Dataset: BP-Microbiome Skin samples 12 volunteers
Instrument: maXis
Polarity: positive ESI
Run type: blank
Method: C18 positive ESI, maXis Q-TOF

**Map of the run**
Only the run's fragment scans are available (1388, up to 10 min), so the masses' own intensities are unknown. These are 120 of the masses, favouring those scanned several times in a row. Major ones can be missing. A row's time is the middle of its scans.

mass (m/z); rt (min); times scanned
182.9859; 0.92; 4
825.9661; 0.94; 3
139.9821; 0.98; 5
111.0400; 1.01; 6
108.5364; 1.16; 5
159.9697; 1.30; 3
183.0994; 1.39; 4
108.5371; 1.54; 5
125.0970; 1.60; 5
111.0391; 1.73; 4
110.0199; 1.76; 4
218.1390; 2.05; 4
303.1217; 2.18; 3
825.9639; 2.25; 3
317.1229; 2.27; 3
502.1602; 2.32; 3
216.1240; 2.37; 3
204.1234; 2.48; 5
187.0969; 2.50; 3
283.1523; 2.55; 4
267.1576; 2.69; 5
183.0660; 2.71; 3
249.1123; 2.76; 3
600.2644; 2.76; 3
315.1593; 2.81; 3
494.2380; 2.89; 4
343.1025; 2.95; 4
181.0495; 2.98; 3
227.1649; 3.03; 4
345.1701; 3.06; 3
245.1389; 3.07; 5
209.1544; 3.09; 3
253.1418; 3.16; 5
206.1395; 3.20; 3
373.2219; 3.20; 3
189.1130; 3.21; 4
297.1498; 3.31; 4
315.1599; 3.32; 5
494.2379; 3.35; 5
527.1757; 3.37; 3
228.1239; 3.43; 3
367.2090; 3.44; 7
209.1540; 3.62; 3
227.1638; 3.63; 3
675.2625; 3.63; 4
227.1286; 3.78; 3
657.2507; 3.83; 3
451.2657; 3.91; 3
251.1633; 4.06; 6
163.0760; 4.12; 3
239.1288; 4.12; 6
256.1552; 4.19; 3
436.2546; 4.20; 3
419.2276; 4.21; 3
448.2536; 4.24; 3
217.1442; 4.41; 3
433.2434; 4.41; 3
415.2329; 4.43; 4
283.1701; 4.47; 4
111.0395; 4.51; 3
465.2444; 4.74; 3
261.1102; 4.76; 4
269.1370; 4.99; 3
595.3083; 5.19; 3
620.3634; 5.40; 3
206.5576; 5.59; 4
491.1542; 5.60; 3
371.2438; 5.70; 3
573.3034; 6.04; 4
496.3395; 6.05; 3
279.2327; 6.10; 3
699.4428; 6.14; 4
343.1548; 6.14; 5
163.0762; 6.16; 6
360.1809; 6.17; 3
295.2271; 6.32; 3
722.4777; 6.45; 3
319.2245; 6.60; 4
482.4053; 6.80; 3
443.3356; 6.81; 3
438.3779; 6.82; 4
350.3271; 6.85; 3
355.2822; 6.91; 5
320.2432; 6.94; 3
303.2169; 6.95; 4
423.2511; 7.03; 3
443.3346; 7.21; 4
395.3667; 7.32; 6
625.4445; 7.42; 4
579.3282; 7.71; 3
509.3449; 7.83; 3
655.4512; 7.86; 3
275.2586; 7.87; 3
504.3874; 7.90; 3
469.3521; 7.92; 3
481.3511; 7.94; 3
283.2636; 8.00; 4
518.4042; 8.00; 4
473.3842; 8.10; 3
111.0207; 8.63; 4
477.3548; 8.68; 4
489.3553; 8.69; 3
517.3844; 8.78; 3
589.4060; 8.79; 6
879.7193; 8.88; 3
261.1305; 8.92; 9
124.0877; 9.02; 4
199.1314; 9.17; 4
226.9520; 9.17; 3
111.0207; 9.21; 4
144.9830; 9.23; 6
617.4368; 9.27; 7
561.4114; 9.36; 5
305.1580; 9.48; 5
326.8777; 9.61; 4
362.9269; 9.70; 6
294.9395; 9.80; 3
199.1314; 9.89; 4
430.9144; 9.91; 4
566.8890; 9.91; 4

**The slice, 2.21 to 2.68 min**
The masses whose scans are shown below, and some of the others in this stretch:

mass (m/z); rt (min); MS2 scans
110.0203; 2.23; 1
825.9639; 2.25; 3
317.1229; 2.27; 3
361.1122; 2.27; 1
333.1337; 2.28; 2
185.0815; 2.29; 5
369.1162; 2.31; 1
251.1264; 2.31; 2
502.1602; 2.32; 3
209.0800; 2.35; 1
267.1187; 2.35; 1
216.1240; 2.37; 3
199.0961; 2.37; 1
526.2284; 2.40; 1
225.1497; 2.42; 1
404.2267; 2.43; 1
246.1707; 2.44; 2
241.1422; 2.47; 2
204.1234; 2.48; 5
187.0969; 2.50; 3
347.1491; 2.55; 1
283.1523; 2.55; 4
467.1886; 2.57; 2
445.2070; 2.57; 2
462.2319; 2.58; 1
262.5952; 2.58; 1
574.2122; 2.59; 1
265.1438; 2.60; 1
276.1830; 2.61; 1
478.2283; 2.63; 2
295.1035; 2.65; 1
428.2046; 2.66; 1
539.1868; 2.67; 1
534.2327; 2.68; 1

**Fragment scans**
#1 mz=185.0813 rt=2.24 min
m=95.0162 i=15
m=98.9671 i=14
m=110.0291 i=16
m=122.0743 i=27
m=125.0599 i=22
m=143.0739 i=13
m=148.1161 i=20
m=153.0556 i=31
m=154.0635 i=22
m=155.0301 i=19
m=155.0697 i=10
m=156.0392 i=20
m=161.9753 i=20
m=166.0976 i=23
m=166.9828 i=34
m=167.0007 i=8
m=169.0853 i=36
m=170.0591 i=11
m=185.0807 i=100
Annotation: Ion formula probably C9H13O4+. May be an in-source fragment.

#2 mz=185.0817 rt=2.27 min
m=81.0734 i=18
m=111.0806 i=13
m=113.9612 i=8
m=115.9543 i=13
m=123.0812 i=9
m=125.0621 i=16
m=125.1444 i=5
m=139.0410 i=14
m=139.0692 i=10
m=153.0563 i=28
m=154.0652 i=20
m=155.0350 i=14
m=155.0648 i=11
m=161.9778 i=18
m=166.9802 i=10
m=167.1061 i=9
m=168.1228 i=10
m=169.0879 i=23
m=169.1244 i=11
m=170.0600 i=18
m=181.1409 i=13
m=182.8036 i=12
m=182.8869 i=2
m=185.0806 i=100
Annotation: Ion formula probably C9H13O4+. A better scan would help confirm this. Much of the strong signal is not assigned to this ion.

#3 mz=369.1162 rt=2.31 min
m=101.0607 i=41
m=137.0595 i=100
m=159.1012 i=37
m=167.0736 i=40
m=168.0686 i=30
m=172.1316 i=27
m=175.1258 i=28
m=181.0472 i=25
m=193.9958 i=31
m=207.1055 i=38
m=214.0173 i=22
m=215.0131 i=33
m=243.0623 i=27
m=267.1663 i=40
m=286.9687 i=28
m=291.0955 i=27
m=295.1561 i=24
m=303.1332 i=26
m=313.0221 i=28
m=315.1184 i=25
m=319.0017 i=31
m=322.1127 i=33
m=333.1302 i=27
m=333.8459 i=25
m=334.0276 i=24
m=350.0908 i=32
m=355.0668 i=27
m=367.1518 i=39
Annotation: Ion formula probably C15H22NaO9+. This ion alone may not settle the call. Much of the strong signal is not assigned to this ion.

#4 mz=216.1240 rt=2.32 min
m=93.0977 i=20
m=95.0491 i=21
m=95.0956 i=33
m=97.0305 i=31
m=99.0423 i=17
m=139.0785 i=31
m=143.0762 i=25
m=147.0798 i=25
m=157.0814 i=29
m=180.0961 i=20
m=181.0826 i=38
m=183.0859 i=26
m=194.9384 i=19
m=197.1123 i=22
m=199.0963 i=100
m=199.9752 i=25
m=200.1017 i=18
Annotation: Ion formula probably C10H18NO4+. A better scan would help confirm this. Much of the strong signal is not assigned to this ion.

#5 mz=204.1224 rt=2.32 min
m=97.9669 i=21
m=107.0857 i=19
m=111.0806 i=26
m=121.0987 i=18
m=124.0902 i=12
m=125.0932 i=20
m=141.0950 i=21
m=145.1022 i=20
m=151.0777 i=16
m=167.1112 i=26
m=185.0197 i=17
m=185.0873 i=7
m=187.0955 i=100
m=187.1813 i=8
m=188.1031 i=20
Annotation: Ion formula probably C9H18NO4+.

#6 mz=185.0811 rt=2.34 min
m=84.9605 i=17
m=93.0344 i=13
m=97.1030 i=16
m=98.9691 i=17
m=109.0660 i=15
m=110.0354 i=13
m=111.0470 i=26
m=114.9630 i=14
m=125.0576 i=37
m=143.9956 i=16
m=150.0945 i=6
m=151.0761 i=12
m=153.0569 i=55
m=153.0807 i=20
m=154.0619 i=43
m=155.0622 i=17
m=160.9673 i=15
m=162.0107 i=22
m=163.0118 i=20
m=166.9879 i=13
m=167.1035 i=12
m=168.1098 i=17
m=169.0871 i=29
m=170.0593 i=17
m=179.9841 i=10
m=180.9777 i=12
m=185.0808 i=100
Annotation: Ion C9H13O4+, likely [M+H]+ of C9H12O4; structure open. Much of the strong signal is not assigned to this ion.

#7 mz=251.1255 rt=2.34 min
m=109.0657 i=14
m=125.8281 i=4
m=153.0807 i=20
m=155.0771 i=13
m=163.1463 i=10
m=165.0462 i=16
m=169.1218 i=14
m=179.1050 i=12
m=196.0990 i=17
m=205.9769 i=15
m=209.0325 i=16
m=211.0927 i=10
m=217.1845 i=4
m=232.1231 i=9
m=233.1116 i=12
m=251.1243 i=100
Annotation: Ion formula probably C12H20NaO4+. This ion alone may not settle the call.

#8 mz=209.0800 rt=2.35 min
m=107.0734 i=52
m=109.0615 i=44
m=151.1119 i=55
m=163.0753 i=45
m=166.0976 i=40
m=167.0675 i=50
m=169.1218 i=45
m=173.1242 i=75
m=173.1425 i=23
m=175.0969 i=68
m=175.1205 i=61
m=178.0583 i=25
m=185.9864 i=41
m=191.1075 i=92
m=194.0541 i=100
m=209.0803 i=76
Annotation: Ion formula probably C11H13O4+. May be an in-source fragment. Much of the strong signal is not assigned to this ion.

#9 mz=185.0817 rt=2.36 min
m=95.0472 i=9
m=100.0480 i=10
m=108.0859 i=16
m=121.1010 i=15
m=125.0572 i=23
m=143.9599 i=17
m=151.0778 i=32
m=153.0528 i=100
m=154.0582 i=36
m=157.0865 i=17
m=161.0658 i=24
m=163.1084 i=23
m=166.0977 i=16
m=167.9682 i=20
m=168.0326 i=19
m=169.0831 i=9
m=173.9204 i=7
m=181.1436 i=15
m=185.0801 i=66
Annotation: Ion formula probably C9H13O4+. Much of the strong signal is not assigned to this ion.

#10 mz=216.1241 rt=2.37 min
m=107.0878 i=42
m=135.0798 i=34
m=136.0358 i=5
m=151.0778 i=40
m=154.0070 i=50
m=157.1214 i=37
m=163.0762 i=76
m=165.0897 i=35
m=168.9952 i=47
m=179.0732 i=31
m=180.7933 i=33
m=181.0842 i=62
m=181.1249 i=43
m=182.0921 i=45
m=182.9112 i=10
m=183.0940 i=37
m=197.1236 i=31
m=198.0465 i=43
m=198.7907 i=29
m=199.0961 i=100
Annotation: Ion formula probably C10H18NO4+.

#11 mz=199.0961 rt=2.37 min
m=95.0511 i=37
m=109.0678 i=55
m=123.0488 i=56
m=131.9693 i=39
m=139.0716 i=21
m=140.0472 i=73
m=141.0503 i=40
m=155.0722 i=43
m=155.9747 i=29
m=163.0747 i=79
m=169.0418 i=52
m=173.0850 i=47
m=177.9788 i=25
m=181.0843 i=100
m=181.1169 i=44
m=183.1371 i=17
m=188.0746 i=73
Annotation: Ion formula probably C10H15O4+. Much of the strong signal is not assigned to this ion.

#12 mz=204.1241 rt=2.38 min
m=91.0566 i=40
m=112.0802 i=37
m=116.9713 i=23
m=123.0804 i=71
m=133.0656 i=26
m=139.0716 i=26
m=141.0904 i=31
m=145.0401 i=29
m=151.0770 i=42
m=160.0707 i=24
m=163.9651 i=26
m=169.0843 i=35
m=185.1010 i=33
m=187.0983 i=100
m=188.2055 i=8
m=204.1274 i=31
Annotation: Ion formula probably C9H18NO4+.

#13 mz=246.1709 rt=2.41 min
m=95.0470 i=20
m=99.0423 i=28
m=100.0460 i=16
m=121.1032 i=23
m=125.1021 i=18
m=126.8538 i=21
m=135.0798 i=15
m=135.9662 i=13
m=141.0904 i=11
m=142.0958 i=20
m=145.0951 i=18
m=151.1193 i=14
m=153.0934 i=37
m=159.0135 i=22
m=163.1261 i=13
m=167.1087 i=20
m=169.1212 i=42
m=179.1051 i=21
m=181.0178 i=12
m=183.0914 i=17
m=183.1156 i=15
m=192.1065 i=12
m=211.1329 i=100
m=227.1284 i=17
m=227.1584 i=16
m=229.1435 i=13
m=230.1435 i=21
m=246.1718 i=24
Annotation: Ion formula probably C12H24NO4+. Much of the strong signal is not assigned to this ion.

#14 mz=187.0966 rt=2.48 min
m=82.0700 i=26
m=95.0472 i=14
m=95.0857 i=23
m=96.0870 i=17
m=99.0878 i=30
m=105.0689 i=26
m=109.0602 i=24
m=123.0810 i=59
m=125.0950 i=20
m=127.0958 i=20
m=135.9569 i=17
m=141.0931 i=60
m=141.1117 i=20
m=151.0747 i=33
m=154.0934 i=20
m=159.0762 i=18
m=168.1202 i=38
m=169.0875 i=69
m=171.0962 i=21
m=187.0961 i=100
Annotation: Ion C9H15O4+, likely [M+H]+ of C9H14O4; structure open.

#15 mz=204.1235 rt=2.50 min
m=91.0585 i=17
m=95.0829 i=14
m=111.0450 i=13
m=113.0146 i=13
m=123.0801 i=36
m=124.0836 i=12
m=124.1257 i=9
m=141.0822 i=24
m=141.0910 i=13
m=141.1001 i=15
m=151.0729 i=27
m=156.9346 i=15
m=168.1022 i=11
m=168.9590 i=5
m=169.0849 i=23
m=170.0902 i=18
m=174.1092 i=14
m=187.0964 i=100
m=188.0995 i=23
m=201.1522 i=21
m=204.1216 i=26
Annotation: Comes out with scan 14, and together they fit one molecule, C9H14O4, as [M+H]+ there and [M+NH4]+ here. That would make the ion C9H18NO4+.

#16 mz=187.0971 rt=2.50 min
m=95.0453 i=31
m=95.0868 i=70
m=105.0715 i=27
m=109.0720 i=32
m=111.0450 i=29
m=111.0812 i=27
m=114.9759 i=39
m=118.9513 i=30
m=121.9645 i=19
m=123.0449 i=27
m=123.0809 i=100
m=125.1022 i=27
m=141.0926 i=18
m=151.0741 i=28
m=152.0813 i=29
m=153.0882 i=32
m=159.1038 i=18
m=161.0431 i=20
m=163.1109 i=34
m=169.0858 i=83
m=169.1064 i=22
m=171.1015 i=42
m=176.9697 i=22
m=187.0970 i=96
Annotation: Ion C9H15O4+, likely [M+H]+ of C9H14O4; structure open.

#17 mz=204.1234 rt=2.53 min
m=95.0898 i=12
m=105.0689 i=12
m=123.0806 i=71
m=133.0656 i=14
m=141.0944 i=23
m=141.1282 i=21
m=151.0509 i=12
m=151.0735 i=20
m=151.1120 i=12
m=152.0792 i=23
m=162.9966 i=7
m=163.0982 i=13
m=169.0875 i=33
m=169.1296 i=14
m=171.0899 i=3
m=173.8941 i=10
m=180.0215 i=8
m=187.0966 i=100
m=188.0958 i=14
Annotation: Appears at about the same time as scan 14, and together they fit one molecule, C9H14O4, as [M+H]+ there and [M+NH4]+ here. That would make the ion C9H18NO4+.

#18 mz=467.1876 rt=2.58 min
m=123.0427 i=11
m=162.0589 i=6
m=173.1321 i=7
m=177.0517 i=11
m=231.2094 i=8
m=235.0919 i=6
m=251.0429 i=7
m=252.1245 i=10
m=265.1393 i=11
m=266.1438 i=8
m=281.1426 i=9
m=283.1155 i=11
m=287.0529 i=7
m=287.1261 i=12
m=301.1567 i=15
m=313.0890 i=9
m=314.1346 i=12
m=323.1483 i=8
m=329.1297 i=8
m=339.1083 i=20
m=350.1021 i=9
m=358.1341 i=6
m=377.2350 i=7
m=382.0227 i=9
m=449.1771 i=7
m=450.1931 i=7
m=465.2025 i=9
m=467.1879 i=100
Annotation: [M+Na]+ of C21H32O10; a weak lead is dihydrophaseic acid 4-O-glucoside, CC(C=CC1(O)C2(C)COC1(C)CC(OC1OC(CO)C(O)C(O)C1O)C2)=CC(=O)O or something close to it. This ion alone may not settle the call. (p = 0.69).
Annotated peaks:
- 173.1321 = C13H17+
- 177.0517 = C8H10NaO3+
- 235.0919 = C11H16NaO4+
- 265.1393 = C13H22NaO4+
- 287.1261 = C15H20NaO4+
- 339.1083 = C16H19O8+
- 449.1771 = C21H30NaO9+ (loss of H2O)
- 467.1879 = C21H32NaO10+ (precursor)

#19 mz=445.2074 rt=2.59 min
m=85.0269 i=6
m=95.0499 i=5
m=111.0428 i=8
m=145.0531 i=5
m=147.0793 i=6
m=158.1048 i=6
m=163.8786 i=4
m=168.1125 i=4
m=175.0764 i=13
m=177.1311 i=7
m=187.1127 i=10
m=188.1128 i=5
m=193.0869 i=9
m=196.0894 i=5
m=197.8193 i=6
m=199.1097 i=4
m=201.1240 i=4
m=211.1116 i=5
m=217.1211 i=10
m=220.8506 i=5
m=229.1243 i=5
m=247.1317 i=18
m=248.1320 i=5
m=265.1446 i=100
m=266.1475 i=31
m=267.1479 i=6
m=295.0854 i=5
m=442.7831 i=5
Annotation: Elutes with scan 18, and together they fit one molecule, C21H32O10, as [M+Na]+ there and [M+H]+ here. [M+H]+ of C21H32O10; a weak lead is dihydrophaseic acid 4-O-glucoside, CC(C=CC1(O)C2(C)COC1(C)CC(OC1OC(CO)C(O)C(O)C1O)C2)=CC(=O)O or something close to it. (p = 0.67). Class: Prenol lipids.
Annotated peaks:
- 85.0269 = C4H5O2+
- 95.0499 = C6H7O+
- 111.0428 = C6H7O2+
- 147.0793 = C10H11O+
- 175.0764 = C11H11O2+
- 187.1127 = C13H15O+
- 193.0869 = C11H13O3+
- 199.1097 = C14H15O+
- 211.1116 = C15H15O+
- 217.1211 = C14H17O2+
- 247.1317 = C15H19O3+
- 265.1446 = C15H21O4+

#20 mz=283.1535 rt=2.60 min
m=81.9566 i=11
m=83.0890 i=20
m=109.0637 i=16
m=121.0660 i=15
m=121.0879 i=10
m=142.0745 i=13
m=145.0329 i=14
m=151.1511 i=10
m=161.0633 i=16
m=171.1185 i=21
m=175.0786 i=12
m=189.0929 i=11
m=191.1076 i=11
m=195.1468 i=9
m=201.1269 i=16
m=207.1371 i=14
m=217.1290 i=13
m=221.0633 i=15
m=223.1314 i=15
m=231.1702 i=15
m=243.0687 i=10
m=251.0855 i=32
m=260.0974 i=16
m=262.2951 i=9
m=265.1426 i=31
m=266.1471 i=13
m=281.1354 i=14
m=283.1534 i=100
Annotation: Ion formula probably C15H23O5+.

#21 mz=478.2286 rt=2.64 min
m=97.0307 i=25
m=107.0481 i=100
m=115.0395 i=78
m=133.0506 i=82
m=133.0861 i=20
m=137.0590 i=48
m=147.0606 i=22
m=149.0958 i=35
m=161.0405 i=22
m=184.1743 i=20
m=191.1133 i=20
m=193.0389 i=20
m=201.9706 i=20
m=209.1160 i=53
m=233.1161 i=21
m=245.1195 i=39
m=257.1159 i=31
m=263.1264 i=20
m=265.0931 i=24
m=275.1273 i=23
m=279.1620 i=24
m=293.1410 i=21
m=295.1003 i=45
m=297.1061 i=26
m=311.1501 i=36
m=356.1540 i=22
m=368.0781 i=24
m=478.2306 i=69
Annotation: Ion formula probably C21H36NO11+. (p = 0.81).
Annotated peaks:
- 107.0481 = C7H7O+
- 115.0395 = C5H7O3+
- 133.0506 = C5H9O4+
- 133.0861 = C6H13O3+
- 137.0590 = C8H9O2+
- 149.0958 = C10H13O+
- 209.1160 = C12H17O3+
- 233.1161 = C14H17O3+
- 257.1159 = C16H17O3+
- 265.0931 = C10H17O8+
- 295.1003 = C11H19O9+
- 311.1501 = C16H23O6+
- 356.1540 = C13H26NO10+
- 478.2306 = C21H36NO11+ (precursor)

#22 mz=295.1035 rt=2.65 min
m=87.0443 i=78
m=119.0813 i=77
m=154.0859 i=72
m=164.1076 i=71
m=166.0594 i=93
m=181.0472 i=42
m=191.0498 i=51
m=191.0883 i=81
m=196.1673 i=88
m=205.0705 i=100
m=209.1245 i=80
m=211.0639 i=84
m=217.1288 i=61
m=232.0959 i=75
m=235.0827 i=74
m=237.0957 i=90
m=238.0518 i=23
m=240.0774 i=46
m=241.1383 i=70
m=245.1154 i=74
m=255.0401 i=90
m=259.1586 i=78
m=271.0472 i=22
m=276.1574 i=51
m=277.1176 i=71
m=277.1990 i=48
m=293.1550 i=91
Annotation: Ion formula probably C11H19O9+. May be an in-source fragment. Much of the strong signal is not assigned to this ion.

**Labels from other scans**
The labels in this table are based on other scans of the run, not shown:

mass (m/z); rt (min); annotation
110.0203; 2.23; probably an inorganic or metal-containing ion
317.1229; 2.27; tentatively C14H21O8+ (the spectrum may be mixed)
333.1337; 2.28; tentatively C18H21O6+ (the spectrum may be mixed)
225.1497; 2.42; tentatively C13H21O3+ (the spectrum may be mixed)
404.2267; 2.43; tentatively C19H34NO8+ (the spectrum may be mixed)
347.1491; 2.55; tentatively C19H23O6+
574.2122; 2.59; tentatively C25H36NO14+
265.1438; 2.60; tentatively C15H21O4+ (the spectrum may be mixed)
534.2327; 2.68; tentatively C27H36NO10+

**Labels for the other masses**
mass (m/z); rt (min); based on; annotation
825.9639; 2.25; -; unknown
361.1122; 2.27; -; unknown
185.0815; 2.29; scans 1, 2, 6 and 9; probably C9H12O4 [M+H]+ (the spectrum may be mixed)
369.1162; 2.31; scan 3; tentatively C15H22NaO9+ (the spectrum may be mixed)
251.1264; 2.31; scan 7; tentatively C12H20NaO4+
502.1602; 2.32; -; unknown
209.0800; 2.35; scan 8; tentatively C11H13O4+ (the spectrum may be mixed)
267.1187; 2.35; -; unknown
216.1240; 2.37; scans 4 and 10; tentatively C10H18NO4+ (the spectrum may be mixed)
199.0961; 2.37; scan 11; tentatively C10H15O4+ (the spectrum may be mixed)
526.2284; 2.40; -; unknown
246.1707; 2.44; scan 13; tentatively C12H24NO4+ (the spectrum may be mixed)
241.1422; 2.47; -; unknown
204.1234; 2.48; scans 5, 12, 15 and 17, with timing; probably [M+NH4]+ of the molecule that gives 187.0969 (C9H14O4)
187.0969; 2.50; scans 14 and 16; probably C9H14O4 [M+H]+
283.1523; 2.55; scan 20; tentatively C15H23O5+
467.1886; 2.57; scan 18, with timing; probably [M+Na]+ of the molecule that gives 445.2070 (tentatively dihydrophaseic acid 4-O-glucoside or an isomer)
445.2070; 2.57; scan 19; tentatively dihydrophaseic acid 4-O-glucoside or an isomer, C21H32O10 [M+H]+
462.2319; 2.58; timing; probably [M+NH4]+ of the molecule that gives 445.2070 (tentatively dihydrophaseic acid 4-O-glucoside or an isomer)
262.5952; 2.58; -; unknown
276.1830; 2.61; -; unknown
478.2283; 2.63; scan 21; tentatively C21H36NO11+
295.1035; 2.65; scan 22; tentatively C11H19O9+ (the spectrum may be mixed)
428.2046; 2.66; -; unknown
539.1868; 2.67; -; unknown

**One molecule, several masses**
- At 2.50 min, 2 masses probably come from one molecule, C9H14O4: 187.0969 [M+H]+ and 204.1234 [M+NH4]+.
- At 2.57 min, 3 masses probably come from one molecule, tentatively dihydrophaseic acid 4-O-glucoside or an isomer (C21H32O10): 445.2070 [M+H]+, 467.1886 [M+Na]+ and 462.2319 [M+NH4]+.